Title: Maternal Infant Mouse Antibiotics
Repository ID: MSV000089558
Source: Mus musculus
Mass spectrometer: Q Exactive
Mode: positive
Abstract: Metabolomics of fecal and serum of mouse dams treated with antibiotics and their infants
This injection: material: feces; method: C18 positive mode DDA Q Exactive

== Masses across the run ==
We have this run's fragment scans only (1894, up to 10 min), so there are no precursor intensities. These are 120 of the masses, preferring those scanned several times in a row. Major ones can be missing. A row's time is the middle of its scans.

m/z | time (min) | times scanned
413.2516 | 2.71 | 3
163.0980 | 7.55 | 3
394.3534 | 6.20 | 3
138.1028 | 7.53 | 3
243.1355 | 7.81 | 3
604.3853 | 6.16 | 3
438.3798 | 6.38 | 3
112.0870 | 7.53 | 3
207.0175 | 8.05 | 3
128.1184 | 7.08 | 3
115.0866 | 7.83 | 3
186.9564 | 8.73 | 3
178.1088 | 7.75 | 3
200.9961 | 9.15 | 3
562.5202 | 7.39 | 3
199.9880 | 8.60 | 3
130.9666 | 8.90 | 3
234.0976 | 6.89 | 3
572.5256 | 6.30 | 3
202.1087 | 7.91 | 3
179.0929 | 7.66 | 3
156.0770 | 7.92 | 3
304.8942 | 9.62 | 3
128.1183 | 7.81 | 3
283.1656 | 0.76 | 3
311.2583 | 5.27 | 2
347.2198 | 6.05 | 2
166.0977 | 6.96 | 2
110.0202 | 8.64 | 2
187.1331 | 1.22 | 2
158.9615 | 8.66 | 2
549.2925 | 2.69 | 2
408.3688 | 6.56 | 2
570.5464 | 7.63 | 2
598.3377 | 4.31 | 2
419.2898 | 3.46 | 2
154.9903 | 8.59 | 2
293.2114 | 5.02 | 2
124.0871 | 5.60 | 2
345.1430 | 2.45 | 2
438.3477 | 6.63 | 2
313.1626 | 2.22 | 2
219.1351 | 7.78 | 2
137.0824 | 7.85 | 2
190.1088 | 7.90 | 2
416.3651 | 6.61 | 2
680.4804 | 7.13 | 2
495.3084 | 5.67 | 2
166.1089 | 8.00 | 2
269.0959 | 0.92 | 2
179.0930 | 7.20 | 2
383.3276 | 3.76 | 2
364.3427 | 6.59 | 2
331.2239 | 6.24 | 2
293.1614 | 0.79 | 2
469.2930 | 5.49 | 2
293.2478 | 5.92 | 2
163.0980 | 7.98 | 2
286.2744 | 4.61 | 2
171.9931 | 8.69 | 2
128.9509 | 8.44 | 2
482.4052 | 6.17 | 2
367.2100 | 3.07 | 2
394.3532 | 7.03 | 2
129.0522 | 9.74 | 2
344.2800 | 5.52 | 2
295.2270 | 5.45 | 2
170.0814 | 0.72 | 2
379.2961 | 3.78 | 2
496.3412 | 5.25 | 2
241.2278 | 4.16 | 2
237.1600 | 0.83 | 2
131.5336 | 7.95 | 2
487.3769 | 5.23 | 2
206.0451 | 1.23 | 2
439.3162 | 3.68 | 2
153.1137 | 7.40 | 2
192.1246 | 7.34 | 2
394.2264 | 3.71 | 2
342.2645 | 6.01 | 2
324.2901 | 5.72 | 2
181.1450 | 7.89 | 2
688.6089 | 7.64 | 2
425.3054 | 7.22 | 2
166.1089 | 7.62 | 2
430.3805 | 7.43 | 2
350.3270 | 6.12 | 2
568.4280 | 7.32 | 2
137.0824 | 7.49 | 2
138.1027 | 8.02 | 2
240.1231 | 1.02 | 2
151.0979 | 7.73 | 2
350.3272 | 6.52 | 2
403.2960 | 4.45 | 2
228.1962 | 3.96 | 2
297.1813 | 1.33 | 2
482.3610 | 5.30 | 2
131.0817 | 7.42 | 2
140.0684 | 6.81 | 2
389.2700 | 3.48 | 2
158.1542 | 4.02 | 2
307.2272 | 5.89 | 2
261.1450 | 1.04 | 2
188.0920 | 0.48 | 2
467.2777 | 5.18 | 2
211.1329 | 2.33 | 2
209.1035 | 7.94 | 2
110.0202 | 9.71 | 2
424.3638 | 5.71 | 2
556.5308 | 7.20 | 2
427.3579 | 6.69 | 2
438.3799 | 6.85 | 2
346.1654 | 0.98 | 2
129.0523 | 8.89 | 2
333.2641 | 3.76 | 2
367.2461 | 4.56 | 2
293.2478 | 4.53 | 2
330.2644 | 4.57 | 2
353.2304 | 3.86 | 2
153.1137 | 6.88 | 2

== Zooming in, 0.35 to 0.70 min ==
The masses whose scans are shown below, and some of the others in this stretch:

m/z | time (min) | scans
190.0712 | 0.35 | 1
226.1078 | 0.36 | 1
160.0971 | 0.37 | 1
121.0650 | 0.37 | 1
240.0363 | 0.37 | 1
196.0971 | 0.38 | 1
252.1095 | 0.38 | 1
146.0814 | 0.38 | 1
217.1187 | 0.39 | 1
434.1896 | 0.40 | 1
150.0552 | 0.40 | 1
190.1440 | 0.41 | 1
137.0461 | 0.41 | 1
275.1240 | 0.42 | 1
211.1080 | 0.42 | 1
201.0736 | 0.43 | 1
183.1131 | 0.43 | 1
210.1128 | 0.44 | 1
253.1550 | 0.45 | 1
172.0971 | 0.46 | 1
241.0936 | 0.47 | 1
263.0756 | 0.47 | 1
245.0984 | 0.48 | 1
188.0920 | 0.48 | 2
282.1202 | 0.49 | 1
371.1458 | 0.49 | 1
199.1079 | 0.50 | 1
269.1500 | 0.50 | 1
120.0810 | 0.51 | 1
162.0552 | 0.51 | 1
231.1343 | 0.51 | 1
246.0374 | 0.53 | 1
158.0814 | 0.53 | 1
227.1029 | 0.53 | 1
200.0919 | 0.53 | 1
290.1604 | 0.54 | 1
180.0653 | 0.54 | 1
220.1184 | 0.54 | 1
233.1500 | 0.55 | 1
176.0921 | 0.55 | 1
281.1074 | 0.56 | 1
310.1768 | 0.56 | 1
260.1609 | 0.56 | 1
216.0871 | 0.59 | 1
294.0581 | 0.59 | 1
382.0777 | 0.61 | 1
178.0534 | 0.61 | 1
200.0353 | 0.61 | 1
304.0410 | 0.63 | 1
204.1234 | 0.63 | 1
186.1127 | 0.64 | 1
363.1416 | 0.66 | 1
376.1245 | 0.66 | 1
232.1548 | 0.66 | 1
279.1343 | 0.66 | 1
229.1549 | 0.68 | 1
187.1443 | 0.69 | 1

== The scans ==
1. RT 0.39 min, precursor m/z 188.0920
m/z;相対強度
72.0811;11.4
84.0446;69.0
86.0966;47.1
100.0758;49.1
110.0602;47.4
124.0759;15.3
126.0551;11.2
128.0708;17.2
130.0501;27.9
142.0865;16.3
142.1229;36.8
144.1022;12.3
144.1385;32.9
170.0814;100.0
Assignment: The ion is C8H14NO4+. Confidence 0.98. Class: Carboxylic acids and derivatives.

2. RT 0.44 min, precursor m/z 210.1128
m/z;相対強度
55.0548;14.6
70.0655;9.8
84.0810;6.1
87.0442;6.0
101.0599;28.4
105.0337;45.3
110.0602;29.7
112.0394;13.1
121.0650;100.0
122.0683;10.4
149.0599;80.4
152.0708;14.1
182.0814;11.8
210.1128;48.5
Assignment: Likely formula C11H15NO3 ([M+H]+, ion C11H16NO3+). Confidence 0.71.

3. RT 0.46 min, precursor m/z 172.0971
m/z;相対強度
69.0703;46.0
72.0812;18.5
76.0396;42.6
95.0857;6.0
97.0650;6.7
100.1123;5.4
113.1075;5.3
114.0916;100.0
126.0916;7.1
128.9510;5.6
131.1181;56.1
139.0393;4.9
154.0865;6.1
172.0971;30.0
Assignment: Likely formula C8H13NO3 ([M+H]+, ion C8H14NO3+). Confidence 0.78.

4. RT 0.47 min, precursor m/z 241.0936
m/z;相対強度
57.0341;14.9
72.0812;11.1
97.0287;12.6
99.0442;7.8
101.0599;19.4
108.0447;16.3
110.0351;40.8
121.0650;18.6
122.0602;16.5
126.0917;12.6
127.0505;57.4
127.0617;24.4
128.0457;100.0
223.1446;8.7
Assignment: Likely formula C9H12N4O4 ([M+H]+, ion C9H13N4O4+). Confidence 0.84.
Possible structures (probability):
  Acadesine, NC(=O)c1ncn(C2OC(CO)C(O)C2O)c1N as [M+H-H2O]+: 7%
  NC(=O)c1ncn(C2=CC(O)C(CO)O2)c1N as [M+H]+ (in silico): 5%
  NC(=O)c1ncn(C2OC(CO)=CC2O)c1N as [M+H]+ (in silico): 4%
  other: 84%

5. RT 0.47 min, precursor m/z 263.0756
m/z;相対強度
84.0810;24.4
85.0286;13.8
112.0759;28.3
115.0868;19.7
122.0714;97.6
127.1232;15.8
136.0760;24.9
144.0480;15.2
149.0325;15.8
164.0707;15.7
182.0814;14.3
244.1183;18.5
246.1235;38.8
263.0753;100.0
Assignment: Appears at about the same time as scan 4, and the two masses fit one molecule, C9H12N4O4, as [M+H]+ there and [M+Na]+ here. The ion is then C9H12N4NaO4+.

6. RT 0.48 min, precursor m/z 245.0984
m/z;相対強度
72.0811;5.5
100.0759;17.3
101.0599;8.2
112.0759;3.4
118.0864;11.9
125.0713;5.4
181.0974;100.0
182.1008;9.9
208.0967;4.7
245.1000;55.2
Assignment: Small ions: 101.0599 C5H9O2+. No confident formula. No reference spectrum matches.

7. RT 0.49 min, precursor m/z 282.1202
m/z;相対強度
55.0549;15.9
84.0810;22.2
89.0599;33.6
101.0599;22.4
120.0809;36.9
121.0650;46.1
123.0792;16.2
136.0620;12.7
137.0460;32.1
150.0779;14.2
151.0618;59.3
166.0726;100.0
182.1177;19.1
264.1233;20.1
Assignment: Best ion formula, uncertain: C11H16N5O4+. Confidence 0.70.

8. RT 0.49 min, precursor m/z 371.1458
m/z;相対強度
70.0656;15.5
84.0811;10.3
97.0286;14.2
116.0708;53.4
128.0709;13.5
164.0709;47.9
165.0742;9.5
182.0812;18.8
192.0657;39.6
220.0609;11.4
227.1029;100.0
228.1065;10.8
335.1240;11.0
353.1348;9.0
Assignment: Precursor loses 2 H2O to 335.1240. Best ion formula, uncertain: C16H23N2O8+. Confidence 0.50.

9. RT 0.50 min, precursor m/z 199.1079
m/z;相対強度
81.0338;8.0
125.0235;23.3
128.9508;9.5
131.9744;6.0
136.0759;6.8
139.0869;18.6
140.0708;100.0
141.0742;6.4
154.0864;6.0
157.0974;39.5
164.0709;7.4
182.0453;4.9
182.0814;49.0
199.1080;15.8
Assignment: Likely formula C9H14N2O3 ([M+H]+, ion C9H15N2O3+). Confidence 0.80.

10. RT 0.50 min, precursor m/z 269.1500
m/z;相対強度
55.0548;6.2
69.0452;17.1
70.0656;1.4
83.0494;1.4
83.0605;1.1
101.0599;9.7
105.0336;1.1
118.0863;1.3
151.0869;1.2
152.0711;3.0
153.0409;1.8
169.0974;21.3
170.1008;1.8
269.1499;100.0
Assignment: Best ion formula, uncertain: C13H21N2O4+. Confidence 0.69.
Possible structures for C13H21N2O4 [M]+ (probability):
  O=C(O)CCCCn1cc[n+](CCCCC(=O)O)c1 (in silico): 17%
  other: 83%

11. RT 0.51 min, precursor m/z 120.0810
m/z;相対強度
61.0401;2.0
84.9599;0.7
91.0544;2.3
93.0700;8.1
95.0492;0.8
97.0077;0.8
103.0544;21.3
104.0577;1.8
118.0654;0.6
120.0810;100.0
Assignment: The ion is C8H10N+. Confidence 1.00.

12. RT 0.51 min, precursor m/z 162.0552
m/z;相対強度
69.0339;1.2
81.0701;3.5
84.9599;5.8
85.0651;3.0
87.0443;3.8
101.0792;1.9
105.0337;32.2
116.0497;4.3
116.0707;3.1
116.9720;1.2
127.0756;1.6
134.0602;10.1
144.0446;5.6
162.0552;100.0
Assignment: Likely formula C9H7NO2 ([M+H]+, ion C9H8NO2+). Confidence 0.92.

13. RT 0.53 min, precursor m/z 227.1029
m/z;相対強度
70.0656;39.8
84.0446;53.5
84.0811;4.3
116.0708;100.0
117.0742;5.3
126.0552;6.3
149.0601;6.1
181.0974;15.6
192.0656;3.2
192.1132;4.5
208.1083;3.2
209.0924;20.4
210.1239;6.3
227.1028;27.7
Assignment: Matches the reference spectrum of PyroGlu-Pro. Formula C10H14N2O4, ion [M+H]+, structure C1(C(=O)O)CCCN1C(=O)C1CCC(=O)N1.

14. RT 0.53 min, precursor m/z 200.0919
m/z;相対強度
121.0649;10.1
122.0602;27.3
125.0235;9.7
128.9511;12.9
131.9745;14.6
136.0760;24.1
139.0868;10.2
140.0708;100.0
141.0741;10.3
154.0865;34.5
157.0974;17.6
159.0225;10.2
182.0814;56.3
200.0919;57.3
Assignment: The ion is C9H14NO4+. Confidence 0.99.

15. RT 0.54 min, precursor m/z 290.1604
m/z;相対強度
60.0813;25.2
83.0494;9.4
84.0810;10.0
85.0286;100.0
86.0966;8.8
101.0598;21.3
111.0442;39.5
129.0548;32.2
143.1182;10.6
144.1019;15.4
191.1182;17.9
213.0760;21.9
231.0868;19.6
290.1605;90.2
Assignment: Level 3: CAR 6:1;O2 | C13H23NO6 | [M+H]+. Only the carbons, unsaturation and extra oxygens of the chain are known.

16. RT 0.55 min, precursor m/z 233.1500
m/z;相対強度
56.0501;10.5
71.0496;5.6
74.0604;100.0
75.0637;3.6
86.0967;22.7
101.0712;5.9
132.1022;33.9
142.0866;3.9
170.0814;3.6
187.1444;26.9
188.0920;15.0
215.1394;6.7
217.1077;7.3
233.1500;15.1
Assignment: The ion is C10H21N2O4+. Confidence 1.00.

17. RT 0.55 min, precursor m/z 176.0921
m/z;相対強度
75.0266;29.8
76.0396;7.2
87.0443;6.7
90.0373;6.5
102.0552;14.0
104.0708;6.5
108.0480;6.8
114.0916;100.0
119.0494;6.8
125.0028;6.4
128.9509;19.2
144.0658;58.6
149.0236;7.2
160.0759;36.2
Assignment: Likely formula C7H13NO4 ([M+H]+, ion C7H14NO4+). Confidence 0.94.

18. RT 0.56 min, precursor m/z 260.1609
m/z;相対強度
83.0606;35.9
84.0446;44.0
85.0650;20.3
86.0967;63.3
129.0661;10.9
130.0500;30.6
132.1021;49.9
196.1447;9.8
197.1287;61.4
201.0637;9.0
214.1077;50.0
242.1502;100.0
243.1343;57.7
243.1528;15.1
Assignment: Likely formula C11H21N3O4 ([M+H]+, ion C11H22N3O4+). Confidence 0.95.
Possible structures for C11H21N3O4 [M+H]+ (probability):
  Gln-Ile, CCC(C)C(NC(=O)C(N)CCC(N)=O)C(=O)O: 10%
  Gln-Leu, CC(C)CC(NC(=O)C(N)CCC(N)=O)C(=O)O: 6%
  other: 84%

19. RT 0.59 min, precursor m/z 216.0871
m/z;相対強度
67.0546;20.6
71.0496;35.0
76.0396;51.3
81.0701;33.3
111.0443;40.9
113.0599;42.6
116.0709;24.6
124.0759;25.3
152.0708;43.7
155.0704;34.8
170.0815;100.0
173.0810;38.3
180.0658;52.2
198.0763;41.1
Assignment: Likely formula C9H13NO5 ([M+H]+, ion C9H14NO5+). Confidence 0.97.
Possible structures for C9H13NO5 [M+H]+ (probability):
  O=C(O)CCC=CCC(=O)NCC(=O)O (in silico): 16%
  other: 84%

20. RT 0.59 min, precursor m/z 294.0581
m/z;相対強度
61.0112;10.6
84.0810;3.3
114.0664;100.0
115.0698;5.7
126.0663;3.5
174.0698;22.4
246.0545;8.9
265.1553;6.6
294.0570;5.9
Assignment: Small ions: 114.0664 C4H8N3O+. Candidate ion formulas, none certain: C9H16N3O4S2+, score 0.44. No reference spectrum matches.

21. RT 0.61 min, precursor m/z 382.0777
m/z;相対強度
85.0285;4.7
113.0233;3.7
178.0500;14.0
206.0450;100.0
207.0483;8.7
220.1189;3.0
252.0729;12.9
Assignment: Likely formula C16H15NO10 ([M+H]+, ion C16H16NO10+). Confidence 0.96.

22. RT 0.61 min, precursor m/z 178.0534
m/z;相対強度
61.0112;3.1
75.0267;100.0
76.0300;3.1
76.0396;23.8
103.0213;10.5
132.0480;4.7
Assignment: Likely formula C6H11NO3S ([M+H]+, ion C6H12NO3S+). Confidence 0.99.
Possible structures for C6H11NO3S [M+H]+ (probability):
  2-(3-methylsulfanylpropanoylamino)acetic acid, CSCCC(=O)NCC(=O)O (in silico): 20%
  other: 80%

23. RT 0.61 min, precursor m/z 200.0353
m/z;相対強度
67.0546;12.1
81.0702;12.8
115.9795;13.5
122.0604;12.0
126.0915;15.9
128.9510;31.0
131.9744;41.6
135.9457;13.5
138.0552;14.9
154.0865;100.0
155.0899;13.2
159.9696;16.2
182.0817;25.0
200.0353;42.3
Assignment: Comes out with scan 22, and the two masses fit one molecule, C6H11NO3S, as [M+H]+ there and [M+Na]+ here. That would make the ion C6H11NNaO3S+.

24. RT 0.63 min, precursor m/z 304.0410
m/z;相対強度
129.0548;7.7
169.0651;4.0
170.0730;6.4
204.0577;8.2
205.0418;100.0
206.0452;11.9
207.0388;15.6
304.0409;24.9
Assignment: Likely calcium adduct ion: CaC17H12O3+. Confidence 0.53.

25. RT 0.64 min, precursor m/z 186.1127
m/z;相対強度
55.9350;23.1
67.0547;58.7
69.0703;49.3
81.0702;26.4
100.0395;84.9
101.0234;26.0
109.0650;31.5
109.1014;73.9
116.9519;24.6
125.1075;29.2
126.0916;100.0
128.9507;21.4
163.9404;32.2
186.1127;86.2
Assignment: Precursor loses C2H4O2 to 126.0916. Likely formula C9H15NO3 ([M+H]+, ion C9H16NO3+). Confidence 0.79.

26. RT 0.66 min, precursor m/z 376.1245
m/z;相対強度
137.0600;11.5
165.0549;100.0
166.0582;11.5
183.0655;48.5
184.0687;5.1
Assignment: Likely formula C15H18O10 ([M+NH4]+, ion C15H22NO10+). Confidence 1.00.
Possible structures for C15H18O10 [M+NH4]+ (probability):
  O=C(O)CCc1cc(O)cc(OC2OC(C(=O)O)C(O)C(O)C2O)c1: 8%
  O=C(CCc1cc(O)cc(O)c1)OC1OC(C(=O)O)C(O)C(O)C1O (in silico): 3%
  other: 89%

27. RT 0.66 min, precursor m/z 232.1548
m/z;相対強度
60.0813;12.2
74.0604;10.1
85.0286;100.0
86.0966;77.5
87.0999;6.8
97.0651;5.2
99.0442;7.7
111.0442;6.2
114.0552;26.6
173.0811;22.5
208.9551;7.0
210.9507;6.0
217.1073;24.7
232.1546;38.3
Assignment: Level 3: CAR 4:0 | C11H21NO4 | [M+H]+. The spectrum gives chain length, not branching or attachment site.

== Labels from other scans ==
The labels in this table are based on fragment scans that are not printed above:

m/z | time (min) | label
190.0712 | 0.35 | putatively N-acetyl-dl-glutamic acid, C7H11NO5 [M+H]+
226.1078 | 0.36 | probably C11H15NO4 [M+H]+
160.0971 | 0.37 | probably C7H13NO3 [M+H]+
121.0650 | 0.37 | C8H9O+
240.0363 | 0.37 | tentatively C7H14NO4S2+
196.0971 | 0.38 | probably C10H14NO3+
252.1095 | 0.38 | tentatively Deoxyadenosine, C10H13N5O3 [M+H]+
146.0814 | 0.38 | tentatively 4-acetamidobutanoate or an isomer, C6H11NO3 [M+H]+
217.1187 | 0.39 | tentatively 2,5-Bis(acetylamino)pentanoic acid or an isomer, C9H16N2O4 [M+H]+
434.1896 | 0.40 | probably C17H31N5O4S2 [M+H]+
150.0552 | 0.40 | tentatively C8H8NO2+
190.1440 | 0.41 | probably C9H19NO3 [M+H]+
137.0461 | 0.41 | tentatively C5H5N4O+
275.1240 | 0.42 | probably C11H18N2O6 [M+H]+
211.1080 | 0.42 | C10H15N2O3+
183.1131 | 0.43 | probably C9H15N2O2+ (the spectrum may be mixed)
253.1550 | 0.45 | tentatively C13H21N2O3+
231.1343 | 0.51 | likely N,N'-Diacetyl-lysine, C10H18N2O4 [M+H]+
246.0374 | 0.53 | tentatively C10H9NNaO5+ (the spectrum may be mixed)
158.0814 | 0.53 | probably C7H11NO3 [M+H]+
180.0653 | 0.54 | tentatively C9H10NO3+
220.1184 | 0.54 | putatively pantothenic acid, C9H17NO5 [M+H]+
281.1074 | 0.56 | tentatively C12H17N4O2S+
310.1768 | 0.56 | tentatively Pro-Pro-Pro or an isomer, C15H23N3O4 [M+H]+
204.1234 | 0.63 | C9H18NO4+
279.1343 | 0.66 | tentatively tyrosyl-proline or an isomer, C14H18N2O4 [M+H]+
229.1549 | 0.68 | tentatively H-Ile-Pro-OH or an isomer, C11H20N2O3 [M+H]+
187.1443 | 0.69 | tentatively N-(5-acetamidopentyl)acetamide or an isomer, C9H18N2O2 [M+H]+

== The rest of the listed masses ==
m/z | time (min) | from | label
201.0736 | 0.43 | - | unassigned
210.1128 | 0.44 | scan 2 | probably C11H15NO3 [M+H]+
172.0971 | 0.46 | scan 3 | probably C8H13NO3 [M+H]+
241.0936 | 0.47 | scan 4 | probably C9H12N4O4 [M+H]+
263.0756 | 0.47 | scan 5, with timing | probably [M+Na]+ of the molecule that gives 241.0936 (C9H12N4O4)
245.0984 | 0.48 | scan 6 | unassigned
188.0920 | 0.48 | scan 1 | C8H14NO4+
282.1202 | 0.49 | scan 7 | tentatively C11H16N5O4+
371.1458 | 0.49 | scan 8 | tentatively C16H23N2O8+
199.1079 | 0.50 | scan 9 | probably C9H14N2O3 [M+H]+
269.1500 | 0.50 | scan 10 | tentatively C13H21N2O4+
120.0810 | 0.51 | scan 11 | C8H10N+
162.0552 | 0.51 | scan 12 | probably C9H7NO2 [M+H]+
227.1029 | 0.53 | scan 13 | putatively PyroGlu-Pro, C10H14N2O4 [M+H]+
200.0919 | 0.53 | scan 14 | C9H14NO4+
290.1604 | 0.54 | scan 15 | CAR 6:1;O2, C13H23NO6 [M+H]+
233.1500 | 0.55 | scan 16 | C10H21N2O4+
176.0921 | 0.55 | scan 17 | probably C7H13NO4 [M+H]+
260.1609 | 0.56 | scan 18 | probably C11H21N3O4 [M+H]+
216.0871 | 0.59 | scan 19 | probably C9H13NO5 [M+H]+
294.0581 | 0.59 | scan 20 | unassigned
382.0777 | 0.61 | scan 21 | probably C16H15NO10 [M+H]+
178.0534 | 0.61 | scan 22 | probably C6H11NO3S [M+H]+
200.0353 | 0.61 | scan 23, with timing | probably [M+Na]+ of the molecule that gives 178.0534 (C6H11NO3S)
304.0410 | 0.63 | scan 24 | probably a calcium adduct ion
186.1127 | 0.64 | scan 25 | probably C9H15NO3 [M+H]+
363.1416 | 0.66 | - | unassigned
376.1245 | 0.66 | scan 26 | probably C15H18O10 [M+NH4]+
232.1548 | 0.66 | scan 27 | CAR 4:0, C11H21NO4 [M+H]+

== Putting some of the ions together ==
- At 0.47 min, 2 masses probably come from one molecule, C9H12N4O4: 241.0936 [M+H]+ and 263.0756 [M+Na]+.
- At 0.61 min, 2 masses probably come from one molecule, C6H11NO3S: 178.0534 [M+H]+ and 200.0353 [M+Na]+.